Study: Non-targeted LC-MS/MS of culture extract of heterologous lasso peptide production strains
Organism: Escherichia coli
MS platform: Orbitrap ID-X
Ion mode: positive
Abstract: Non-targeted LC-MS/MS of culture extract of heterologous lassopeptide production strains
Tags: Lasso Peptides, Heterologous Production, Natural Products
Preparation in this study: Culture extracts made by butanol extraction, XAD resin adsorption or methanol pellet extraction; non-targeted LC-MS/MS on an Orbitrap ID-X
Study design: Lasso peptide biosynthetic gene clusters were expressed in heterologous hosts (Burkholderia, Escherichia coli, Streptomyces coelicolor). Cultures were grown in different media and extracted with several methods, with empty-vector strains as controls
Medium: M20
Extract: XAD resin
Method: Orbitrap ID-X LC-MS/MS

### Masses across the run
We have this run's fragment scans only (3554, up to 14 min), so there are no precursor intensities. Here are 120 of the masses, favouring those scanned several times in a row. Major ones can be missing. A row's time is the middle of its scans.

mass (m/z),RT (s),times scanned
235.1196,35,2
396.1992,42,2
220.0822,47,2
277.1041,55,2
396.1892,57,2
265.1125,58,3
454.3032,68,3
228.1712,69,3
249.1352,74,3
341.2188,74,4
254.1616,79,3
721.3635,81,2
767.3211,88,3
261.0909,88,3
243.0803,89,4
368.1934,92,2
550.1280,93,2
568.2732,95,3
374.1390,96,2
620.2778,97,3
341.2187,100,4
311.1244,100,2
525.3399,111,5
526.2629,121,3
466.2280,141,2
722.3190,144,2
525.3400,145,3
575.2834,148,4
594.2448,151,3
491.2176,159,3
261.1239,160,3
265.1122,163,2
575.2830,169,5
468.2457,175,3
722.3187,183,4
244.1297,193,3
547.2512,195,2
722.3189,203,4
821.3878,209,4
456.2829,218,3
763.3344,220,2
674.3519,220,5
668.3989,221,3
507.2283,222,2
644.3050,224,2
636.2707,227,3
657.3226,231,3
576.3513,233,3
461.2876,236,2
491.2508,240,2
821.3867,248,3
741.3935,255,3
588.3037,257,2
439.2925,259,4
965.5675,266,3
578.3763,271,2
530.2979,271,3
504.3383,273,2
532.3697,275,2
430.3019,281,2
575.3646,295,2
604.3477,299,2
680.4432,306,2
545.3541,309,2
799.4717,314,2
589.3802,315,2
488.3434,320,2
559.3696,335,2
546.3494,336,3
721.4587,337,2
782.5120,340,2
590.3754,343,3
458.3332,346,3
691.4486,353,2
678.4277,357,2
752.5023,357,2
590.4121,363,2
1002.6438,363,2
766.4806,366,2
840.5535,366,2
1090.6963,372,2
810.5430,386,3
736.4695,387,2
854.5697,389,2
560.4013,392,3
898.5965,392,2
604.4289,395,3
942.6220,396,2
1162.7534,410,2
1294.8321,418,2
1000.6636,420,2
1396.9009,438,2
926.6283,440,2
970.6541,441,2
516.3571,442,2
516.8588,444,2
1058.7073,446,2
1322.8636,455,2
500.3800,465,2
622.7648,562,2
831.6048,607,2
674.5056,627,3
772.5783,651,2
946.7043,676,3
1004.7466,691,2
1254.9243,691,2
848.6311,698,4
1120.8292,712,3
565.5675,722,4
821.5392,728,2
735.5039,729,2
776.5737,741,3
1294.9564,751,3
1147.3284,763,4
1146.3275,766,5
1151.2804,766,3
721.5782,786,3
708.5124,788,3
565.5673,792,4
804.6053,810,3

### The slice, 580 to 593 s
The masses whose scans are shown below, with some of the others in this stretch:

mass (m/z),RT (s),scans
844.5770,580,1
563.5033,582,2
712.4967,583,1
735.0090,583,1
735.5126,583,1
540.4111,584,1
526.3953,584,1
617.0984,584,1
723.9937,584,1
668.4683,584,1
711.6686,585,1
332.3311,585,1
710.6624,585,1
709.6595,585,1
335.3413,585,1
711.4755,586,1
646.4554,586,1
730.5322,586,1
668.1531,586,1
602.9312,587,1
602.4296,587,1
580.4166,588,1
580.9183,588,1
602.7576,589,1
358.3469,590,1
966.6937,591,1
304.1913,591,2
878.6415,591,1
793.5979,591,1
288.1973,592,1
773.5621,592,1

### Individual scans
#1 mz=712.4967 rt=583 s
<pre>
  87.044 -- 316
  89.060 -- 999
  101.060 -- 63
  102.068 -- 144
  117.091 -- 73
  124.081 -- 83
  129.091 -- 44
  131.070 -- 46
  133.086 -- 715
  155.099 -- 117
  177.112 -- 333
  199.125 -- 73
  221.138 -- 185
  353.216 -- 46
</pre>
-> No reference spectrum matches. Formula: undetermined. Small ions: 117.091 C6H13O2+, 101.060 C5H9O2+, 89.060 C4H9O2+, 87.044 C4H7O2+.

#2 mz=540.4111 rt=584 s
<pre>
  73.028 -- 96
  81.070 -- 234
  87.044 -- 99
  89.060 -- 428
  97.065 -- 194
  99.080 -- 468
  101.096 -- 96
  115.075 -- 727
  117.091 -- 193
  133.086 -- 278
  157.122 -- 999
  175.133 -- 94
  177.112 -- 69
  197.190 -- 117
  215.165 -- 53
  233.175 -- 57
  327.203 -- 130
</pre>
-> Fragments: 157.122 C9H17O2+, 115.075 C6H11O2+. Likely formula C27H54O9 ([M+NH4]+, ion C27H58NO9+). Likely class: Organooxygen compounds.
Chance of each structure for C27H54O9 [M+NH4]+:
- C=CCOCC(C)OCC(C)OCC(C)OCC(C)OCC(C)OCC(C)OCC(C)OCC(C)O (in silico), p=0.20
- something else, p=0.80

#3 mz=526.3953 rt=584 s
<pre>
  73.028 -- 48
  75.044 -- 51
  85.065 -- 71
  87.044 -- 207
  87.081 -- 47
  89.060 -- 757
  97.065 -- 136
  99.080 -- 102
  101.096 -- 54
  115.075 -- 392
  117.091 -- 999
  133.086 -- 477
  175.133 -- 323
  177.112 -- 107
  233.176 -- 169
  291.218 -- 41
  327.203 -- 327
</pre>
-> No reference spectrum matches. Ranked ion formulas (unconfirmed): C26H56NO9+, score 0.50. The first would be C26H52O9 as [M+NH4]+. Under C26H56NO9+: fragments: 117.091 C6H13O2+, 89.060 C4H9O2+.

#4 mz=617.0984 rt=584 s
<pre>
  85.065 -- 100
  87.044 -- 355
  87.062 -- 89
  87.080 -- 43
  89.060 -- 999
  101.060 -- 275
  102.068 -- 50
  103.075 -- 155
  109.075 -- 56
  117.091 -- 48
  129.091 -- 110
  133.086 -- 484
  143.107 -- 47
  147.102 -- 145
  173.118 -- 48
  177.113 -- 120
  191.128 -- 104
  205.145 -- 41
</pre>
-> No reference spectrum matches. Ranked ion formulas (unconfirmed): C24H25O19+, score 0.70; C18H26N4O18P+, score 0.13. The first would be C24H24O19 as [M+H]+. Under C24H25O19+: peaks explained: 101.060 C5H9O2+, 89.060 C4H9O2+, 87.044 C4H7O2+.

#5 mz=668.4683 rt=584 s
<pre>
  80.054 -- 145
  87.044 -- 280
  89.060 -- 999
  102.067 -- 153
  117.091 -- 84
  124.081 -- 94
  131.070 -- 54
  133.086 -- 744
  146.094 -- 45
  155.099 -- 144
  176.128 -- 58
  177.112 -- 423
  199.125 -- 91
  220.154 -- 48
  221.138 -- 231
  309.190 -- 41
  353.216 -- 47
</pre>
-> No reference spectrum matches. Formula: undetermined. Small ions: 131.070 C6H11O3+, 117.091 C6H13O2+, 89.060 C4H9O2+, 87.044 C4H7O2+.

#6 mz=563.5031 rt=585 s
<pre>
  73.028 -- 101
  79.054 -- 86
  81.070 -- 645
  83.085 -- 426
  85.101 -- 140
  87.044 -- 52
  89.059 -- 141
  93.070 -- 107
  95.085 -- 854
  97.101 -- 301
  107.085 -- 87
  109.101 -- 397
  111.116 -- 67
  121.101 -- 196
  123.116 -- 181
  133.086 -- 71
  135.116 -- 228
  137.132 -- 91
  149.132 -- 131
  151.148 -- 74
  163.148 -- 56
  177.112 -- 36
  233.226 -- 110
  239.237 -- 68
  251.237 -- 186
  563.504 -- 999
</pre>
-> Fragments: 95.085 C7H11+, 83.085 C6H11+, 81.070 C6H9+. Best ion formula, uncertain: C36H67O4+.

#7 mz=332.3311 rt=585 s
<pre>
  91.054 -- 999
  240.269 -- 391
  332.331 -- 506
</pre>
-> Peaks explained: 240.269 C16H34N+, 91.054 C7H7+. [M]+ of C23H42N: Benzyl-dimethyl-tetradecylammonium, CCCCCCCCCCCCCC[N+](C)(C)Cc1ccccc1, or an isomer much like it.

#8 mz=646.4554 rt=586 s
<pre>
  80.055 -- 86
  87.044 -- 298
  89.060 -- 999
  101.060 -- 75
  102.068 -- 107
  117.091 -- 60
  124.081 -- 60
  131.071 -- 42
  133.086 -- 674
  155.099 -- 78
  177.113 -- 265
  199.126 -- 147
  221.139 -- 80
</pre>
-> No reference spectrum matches. Formula: undetermined. Small ions: 117.091 C6H13O2+, 101.060 C5H9O2+, 89.060 C4H9O2+, 87.044 C4H7O2+.

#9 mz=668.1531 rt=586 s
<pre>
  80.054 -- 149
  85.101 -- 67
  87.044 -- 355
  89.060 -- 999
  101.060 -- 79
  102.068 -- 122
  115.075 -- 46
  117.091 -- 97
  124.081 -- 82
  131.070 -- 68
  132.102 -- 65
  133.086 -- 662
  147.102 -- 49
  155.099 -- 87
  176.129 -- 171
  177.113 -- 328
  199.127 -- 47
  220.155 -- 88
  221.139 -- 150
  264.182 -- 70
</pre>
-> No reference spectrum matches. Formula: undetermined. Small ions: 131.070 C6H11O3+, 117.091 C6H13O2+, 101.060 C5H9O2+, 89.060 C4H9O2+, 87.044 C4H7O2+.

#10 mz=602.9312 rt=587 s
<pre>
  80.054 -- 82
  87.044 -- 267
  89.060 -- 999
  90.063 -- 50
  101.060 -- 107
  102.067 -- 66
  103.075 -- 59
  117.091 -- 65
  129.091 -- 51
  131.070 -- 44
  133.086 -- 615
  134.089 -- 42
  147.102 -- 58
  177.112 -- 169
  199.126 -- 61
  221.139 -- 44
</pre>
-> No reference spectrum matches. Formula: undetermined. Small ions: 117.091 C6H13O2+, 103.075 C5H11O2+, 101.060 C5H9O2+, 89.060 C4H9O2+, 87.044 C4H7O2+.

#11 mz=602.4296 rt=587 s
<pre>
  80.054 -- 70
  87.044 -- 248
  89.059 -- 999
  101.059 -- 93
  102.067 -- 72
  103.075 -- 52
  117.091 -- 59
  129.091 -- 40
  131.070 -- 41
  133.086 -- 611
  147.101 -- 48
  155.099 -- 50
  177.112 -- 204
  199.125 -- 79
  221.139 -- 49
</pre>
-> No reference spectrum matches. Ranked ion formulas (unconfirmed): C32H60NO9+, score 0.09. Small ions: 117.091 C6H13O2+, 103.075 C5H11O2+, 101.059 C5H9O2+, 89.059 C4H9O2+, 87.044 C4H7O2+.

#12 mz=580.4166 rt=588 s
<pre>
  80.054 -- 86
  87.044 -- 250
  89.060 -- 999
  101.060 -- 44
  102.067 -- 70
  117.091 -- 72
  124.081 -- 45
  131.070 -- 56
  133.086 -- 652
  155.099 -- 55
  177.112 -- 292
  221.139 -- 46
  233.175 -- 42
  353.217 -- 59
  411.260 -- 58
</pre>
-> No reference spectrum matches. Formula: undetermined. Small ions: 131.070 C6H11O3+, 117.091 C6H13O2+, 89.060 C4H9O2+, 87.044 C4H7O2+.

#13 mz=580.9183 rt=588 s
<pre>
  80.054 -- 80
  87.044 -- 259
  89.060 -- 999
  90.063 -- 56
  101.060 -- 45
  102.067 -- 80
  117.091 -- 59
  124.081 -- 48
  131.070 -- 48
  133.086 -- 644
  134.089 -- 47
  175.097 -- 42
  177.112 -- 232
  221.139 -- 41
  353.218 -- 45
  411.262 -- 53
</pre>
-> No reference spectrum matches. Formula: undetermined. Small ions: 117.091 C6H13O2+, 89.060 C4H9O2+, 87.044 C4H7O2+.

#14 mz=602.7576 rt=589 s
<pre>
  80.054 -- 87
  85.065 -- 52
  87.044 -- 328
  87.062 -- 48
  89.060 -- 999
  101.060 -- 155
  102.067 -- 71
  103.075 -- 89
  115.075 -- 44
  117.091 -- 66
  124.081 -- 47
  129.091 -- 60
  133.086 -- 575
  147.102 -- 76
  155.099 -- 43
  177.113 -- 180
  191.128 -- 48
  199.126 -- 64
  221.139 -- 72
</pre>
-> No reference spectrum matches. Formula: undetermined. Small ions: 147.102 C7H15O3+, 103.075 C5H11O2+, 101.060 C5H9O2+, 89.060 C4H9O2+, 87.044 C4H7O2+.

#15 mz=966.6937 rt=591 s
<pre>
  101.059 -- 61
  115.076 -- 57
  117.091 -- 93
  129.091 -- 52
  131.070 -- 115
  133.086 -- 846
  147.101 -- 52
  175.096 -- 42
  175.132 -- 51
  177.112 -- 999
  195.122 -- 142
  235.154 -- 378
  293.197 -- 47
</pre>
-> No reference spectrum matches. Formula: undetermined. Small ions: 131.070 C6H11O3+, 129.091 C7H13O2+, 117.091 C6H13O2+, 115.076 C6H11O2+, 101.059 C5H9O2+.

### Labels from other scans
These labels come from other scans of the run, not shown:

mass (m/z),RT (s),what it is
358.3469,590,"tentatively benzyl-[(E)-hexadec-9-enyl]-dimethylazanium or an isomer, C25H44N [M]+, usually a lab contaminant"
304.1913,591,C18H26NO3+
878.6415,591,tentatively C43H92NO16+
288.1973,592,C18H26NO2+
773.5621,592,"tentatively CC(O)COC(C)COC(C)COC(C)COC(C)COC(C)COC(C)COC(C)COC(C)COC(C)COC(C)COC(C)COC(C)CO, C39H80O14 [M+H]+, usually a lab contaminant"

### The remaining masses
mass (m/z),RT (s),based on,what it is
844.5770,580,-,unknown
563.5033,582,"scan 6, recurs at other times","tentatively C36H67O4+ (perhaps background, or a peak's tail)"
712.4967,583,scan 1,unknown
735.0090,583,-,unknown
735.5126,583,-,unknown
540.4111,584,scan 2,probably C27H54O9 [M+NH4]+
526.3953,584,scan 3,unknown
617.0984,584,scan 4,unknown
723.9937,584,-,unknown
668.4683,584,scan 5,unknown
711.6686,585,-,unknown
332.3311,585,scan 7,"Benzyl-dimethyl-tetradecylammonium or an isomer, C23H42N [M]+, usually a lab contaminant"
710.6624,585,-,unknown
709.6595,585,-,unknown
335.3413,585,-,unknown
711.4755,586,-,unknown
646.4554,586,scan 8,unknown
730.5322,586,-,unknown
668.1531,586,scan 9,unknown
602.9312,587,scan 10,unknown
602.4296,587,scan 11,unknown
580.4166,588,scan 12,unknown
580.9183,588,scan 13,unknown
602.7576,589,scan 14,unknown
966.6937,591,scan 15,unknown
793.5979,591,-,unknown